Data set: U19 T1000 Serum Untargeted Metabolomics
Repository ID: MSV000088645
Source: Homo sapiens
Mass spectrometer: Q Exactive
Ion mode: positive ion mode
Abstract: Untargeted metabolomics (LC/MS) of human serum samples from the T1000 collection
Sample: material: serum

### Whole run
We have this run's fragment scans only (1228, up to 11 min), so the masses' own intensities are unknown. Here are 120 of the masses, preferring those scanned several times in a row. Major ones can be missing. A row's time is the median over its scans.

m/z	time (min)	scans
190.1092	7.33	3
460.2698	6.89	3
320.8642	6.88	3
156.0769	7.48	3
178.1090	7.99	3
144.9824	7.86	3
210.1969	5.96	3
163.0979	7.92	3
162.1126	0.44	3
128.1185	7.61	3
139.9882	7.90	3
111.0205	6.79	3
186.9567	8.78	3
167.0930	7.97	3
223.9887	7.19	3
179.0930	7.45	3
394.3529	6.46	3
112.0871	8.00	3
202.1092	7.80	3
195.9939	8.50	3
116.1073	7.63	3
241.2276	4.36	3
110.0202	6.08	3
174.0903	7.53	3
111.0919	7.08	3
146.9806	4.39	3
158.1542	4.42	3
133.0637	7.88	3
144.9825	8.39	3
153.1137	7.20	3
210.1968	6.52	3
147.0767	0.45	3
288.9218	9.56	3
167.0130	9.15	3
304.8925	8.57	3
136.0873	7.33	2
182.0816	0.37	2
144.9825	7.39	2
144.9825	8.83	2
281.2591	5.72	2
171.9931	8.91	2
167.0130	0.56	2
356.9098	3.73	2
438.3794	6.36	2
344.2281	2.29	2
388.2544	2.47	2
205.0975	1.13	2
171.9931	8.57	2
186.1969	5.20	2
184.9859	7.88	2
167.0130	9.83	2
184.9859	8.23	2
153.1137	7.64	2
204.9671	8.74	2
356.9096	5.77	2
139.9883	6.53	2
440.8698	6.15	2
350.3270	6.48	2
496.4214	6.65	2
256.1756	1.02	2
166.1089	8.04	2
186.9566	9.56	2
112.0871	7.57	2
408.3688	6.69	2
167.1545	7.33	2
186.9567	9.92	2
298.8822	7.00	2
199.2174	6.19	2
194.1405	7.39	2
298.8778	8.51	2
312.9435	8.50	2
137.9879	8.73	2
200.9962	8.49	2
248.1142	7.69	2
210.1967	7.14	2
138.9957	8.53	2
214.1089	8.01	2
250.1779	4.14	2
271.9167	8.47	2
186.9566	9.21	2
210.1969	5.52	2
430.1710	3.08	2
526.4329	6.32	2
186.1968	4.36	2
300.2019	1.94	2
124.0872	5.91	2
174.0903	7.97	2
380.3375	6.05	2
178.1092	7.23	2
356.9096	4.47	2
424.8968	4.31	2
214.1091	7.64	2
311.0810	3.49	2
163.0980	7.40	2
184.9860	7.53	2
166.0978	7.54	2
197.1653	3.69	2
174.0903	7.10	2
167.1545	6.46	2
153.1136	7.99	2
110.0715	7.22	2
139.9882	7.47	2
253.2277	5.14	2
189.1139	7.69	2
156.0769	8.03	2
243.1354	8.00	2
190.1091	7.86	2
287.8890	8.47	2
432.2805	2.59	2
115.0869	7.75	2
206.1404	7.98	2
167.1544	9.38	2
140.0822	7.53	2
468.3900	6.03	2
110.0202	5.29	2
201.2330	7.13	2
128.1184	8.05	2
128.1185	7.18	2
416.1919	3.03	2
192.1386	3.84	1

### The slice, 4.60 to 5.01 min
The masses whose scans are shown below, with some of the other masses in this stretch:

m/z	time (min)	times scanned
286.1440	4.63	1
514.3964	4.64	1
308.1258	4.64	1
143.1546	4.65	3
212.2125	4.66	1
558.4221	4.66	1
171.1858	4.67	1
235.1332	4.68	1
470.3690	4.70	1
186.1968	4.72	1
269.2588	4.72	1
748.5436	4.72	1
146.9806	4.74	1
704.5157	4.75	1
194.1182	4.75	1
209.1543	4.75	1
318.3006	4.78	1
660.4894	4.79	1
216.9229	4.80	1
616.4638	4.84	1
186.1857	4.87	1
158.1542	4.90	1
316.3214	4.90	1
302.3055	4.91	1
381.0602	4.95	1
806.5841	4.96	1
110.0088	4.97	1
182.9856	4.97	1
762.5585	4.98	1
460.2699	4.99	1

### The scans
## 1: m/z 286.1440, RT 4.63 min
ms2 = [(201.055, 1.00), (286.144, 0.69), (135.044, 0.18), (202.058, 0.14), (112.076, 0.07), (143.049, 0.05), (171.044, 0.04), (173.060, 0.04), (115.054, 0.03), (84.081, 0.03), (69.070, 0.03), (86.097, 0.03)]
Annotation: [M+H]+, C17H19NO3, O=C(C=CC=Cc1ccc2c(c1)OCO2)N1CCCCC1, Piperine [level 2].
Assigned peaks: 286.144 precursor | 201.055 C12H9O3+ (loss of C5H11N) | 173.060 C11H9O2+ | 171.044 C11H7O2+ | 143.049 C10H7O+ | 135.044 C8H7O2+ | 115.054 C9H7+ | 112.076 C6H10NO+ | 86.097 C5H12N+ | 84.081 C5H10N+ tetrahydropyridinium (piperidine type) | 69.070 C5H9+

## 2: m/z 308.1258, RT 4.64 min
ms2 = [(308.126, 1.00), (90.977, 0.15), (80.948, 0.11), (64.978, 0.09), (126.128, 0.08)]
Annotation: Appears at about the same time as scan 1, and the two masses fit one molecule, C17H19NO3, as [M+H]+ there and [M+Na]+ here. That would make the ion C17H19NNaO3+.

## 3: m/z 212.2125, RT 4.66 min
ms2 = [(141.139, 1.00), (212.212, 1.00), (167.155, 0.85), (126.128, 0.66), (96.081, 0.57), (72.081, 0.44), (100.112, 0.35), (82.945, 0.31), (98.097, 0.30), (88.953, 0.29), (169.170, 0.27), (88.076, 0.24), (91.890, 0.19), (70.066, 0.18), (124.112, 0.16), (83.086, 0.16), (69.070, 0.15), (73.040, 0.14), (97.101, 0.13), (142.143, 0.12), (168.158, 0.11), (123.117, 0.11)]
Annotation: Likely formula C12H25N3 ([M+H]+, ion C12H26N3+). (p = 0.87).
Assigned peaks: 212.212 precursor | 169.170 C10H21N2+ (loss of C2H5N) | 167.155 C10H19N2+ (loss of C2H7N) | 141.139 C8H17N2+ (loss of C4H9N) | 126.128 C8H16N+ (loss of C4H10N2) | 124.112 C8H14N+ (loss of C4H12N2) | 123.117 C9H15+ (loss of C3H11N3) | 100.112 C6H14N+ | 98.097 C6H12N+ | 97.101 C7H13+ | 96.081 C6H10N+ | 83.086 C6H11+ | 72.081 C4H10N+ | 70.066 C4H8N+ | 69.070 C5H9+

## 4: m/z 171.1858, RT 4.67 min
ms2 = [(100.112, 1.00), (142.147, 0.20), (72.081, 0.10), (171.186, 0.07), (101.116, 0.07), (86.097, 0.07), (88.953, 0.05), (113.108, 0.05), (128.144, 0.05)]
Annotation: Likely formula C10H22N2 ([M+H]+, ion C10H23N2+). (p = 0.87).
Assigned peaks: 171.186 precursor | 128.144 C8H18N+ (loss of C2H5N) | 113.108 C6H13N2+ (loss of C4H10) | 100.112 C6H14N+ (loss of C4H9N) | 86.097 C5H12N+ (loss of C5H11N) | 72.081 C4H10N+ (loss of C6H13N)
Ranked candidates for C10H22N2 [M+H]+: 0.17 N,N,N',N'-tetraethylethene-1,2-diamine, CCN(C=CN(CC)CC)CC | 0.83 not listed

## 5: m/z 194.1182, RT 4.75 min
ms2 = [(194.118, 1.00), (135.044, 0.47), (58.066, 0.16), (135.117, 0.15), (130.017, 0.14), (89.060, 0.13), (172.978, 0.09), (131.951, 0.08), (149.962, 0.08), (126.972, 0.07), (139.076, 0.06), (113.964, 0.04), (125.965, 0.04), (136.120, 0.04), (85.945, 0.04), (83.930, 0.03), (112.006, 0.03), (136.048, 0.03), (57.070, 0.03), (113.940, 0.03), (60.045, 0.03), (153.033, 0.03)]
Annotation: Best ion formula, uncertain: C11H16NO2+. (p = 0.62).
Assigned peaks: 194.118 precursor | 139.076 C8H11O2+ (loss of C3H5N) | 135.117 C10H15+ (loss of CHNO2) | 135.044 C8H7O2+ (loss of C3H9N) | 60.045 C2H6NO+ | 58.066 C3H8N+ | 57.070 C4H9+
Ranked candidates: 0.34 (3-carboxyphenyl)methyl-trimethylazanium, C[N+](C)(C)Cc1cccc(C(=O)O)c1 as [M]+ | 0.12 (4-carboxyphenyl)methyl-trimethylazanium, C[N+](C)(C)Cc1ccc(C(=O)O)cc1 as [M]+ | 0.05 1,3-Benzodioxolylbutanamine, CCC(N)Cc1ccc2c(c1)OCO2 as [M+H]+ | 0.49 not listed

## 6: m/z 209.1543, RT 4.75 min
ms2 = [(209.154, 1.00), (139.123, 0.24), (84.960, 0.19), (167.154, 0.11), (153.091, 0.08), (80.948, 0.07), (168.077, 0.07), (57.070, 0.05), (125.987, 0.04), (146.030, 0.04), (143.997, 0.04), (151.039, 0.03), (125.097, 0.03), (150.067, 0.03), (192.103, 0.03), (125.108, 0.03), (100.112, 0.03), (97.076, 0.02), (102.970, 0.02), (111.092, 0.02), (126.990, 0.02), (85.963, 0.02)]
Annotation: Best ion formula, uncertain: C13H21O2+. The call may need more than this one scan.

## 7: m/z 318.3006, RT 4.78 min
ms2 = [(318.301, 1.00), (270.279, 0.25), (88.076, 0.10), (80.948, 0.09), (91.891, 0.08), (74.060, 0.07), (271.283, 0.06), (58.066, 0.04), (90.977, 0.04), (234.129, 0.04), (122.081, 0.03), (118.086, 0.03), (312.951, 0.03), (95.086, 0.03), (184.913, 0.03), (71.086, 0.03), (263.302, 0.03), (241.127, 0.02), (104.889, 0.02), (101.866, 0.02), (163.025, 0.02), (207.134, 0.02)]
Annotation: Best ion formula, uncertain: C18H40NO3+. (p = 0.83).
Assigned peaks: 318.301 precursor | 270.279 C17H36NO+ (loss of CH4O2) | 122.081 C4H12NO3+ | 118.086 C5H12NO2+ | 95.086 C7H11+ | 88.076 C4H10NO+ | 74.060 C3H8NO+ | 71.086 C5H11+ | 58.066 C3H8N+
Ranked candidates for C18H40NO3 [M]+: 0.15 CCCCCCCCCCCCCC[N+](O)(CCO)CCO (in silico) | 0.05 CCCCCCCCCCCCCC[N+](CO)(CO)CCO (in silico) | 0.80 not listed

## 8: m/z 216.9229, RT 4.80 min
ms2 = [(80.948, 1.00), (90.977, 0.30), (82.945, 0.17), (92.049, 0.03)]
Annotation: Probably not a sample metabolite as such: salt cluster ion, C2O2ClF3Na3+. (p = 0.97)

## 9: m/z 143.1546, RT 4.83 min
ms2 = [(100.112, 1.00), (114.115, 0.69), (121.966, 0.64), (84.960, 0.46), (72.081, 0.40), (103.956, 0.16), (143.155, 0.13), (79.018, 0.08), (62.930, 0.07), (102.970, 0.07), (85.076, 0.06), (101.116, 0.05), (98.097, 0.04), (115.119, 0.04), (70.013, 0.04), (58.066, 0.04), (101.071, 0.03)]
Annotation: Likely formula C8H18N2 ([M+H]+, ion C8H19N2+). (p = 0.74).
Assigned peaks: 143.155 precursor | 100.112 C6H14N+ (loss of C2H5N) | 98.097 C6H12N+ (loss of C2H7N) | 85.076 C4H9N2+ (loss of C4H10) | 72.081 C4H10N+ (loss of C4H9N)

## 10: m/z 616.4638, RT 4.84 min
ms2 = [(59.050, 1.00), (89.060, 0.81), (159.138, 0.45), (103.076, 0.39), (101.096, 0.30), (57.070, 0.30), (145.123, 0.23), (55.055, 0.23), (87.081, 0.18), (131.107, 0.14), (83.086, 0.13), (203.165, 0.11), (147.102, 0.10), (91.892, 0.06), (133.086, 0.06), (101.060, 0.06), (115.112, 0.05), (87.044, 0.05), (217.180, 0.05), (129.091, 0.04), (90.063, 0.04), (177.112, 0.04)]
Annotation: [M+NH4]+ of C30H62O11; a weak lead is CCCCCCCCCCOCCOCCOCCOCCOCCOCCOCCOCCOCCOCCO or something close to it. (p = 0.51). Likely class: Organooxygen compounds.
Assigned peaks: 217.180 C12H25O3+ | 203.165 C11H23O3+ | 159.138 C9H19O2+ | 147.102 C7H15O3+ | 145.123 C8H17O2+ | 133.086 C6H13O3+ | 131.107 C7H15O2+ | 129.091 C7H13O2+ | 115.112 C7H15O+ | 103.076 C5H11O2+ | 101.096 C6H13O+ | 101.060 C5H9O2+ | 89.060 C4H9O2+ | 87.081 C5H11O+ | 87.044 C4H7O2+ | 83.086 C6H11+ | 59.050 C3H7O+ | 57.070 C4H9+ | 55.055 C4H7+

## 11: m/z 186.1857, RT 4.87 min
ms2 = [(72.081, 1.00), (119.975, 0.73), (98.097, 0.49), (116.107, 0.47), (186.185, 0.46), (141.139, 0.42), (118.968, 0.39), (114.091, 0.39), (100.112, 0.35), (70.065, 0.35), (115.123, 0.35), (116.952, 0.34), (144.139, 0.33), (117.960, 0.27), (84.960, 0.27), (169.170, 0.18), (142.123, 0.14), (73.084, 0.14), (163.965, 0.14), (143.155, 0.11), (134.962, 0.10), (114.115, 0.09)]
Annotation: Likely formula C11H23NO ([M+H]+, ion C11H24NO+). (p = 0.88).
Assigned peaks: 186.185 precursor | 144.139 C8H18NO+ (loss of C3H6) | 142.123 C8H16NO+ (loss of C3H8) | 116.107 C6H14NO+ (loss of C5H10) | 114.091 C6H12NO+ (loss of C5H12) | 100.112 C6H14N+ (loss of C5H10O) | 98.097 C6H12N+ (loss of C5H12O) | 72.081 C4H10N+ | 70.065 C4H8N+
Ranked candidates for C11H23NO [M+H]+: 0.07 CCC(C)CNC(=O)C(C)C(C)C (in silico) | 0.04 2,3-dimethyl-N-(3-methylbutyl)butanamide, CC(C)CCNC(=O)C(C)C(C)C | 0.89 not listed

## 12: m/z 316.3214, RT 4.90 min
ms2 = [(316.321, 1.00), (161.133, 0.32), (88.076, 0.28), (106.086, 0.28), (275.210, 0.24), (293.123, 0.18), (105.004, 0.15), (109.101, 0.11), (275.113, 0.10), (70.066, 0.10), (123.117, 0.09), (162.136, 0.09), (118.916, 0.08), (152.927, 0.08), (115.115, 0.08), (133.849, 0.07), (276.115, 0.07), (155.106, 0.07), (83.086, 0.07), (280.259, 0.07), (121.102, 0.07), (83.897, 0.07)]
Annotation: Best ion formula, uncertain: C19H42NO2+.

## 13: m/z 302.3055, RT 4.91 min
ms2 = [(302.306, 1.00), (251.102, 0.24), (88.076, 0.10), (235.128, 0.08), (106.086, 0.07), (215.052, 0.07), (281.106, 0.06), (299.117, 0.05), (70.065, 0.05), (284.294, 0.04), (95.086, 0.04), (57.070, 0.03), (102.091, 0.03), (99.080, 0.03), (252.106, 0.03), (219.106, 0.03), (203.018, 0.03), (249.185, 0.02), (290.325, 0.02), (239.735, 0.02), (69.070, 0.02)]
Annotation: Ion formula C18H40NO2+; adduct and structure open.

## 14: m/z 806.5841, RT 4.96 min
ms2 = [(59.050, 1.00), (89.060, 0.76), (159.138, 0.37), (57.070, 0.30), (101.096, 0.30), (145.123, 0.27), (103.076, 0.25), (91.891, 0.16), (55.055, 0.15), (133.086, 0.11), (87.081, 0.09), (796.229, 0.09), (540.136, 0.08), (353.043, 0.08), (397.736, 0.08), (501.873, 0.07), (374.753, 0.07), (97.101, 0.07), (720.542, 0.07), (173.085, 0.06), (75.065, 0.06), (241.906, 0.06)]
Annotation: Likely formula C39H80O15 ([M+NH4]+, ion C39H84NO15+). (p = 0.76). Likely class: Organooxygen compounds.
Assigned peaks: 159.138 C9H19O2+ | 145.123 C8H17O2+ | 133.086 C6H13O3+ | 103.076 C5H11O2+ | 101.096 C6H13O+ | 97.101 C7H13+ | 89.060 C4H9O2+ | 87.081 C5H11O+ | 59.050 C3H7O+ | 57.070 C4H9+ | 55.055 C4H7+

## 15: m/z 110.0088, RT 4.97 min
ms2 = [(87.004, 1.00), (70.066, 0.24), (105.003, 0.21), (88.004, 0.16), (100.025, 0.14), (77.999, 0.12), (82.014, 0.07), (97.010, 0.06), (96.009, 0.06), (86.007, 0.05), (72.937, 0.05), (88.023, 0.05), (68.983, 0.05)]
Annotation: Probably not a sample metabolite as such: magnesium adduct ion, MgC3H4NO2+. (p = 0.94)

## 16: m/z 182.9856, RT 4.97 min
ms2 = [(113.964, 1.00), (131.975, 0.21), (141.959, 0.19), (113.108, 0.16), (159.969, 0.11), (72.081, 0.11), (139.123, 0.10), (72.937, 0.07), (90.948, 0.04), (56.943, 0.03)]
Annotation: Likely inorganic or metal-containing ion. (p = 0.80)

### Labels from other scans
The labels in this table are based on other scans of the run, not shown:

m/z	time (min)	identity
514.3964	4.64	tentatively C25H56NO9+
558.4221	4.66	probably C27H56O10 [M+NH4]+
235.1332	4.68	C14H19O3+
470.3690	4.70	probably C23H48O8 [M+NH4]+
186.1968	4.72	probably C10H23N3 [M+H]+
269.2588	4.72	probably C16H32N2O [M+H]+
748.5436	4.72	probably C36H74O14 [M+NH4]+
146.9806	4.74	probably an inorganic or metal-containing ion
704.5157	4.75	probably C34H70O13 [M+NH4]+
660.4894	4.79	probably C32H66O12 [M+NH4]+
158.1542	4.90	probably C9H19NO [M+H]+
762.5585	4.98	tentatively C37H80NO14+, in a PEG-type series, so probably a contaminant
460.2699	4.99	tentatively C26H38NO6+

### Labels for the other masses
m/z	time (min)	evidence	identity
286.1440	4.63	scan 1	putatively Piperine, C17H19NO3 [M+H]+
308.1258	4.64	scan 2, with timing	probably [M+Na]+ of the molecule that gives 286.1440 (putatively Piperine)
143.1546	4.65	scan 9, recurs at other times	probably C8H18N2 [M+H]+ (perhaps background, or a peak's tail)
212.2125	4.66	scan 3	probably C12H25N3 [M+H]+
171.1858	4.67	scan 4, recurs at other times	probably C10H22N2 [M+H]+ (perhaps background, or a peak's tail)
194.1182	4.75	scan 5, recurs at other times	tentatively C11H16NO2+ (perhaps background, or a peak's tail)
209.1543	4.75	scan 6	tentatively C13H21O2+
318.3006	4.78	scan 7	tentatively C18H40NO3+
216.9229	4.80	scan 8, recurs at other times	probably a salt cluster ion (perhaps background, or a peak's tail)
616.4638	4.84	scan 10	tentatively CCCCCCCCCCOCCOCCOCCOCCOCCOCCOCCOCCOCCOCCO or an isomer, C30H62O11 [M+NH4]+, usually a lab contaminant
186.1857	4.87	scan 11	probably C11H23NO [M+H]+
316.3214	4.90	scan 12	tentatively C19H42NO2+
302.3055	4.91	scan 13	probably C18H40NO2+
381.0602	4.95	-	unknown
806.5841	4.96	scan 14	probably C39H80O15 [M+NH4]+, in a PEG-type series, so probably a contaminant
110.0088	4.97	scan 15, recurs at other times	probably a magnesium adduct ion (perhaps background, or a peak's tail)
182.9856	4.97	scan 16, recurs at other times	probably an inorganic or metal-containing ion (perhaps background, or a peak's tail)

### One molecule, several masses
- At 4.63 min, 2 masses probably come from one molecule, putatively Piperine (C17H19NO3): 286.1440 [M+H]+ and 308.1258 [M+Na]+.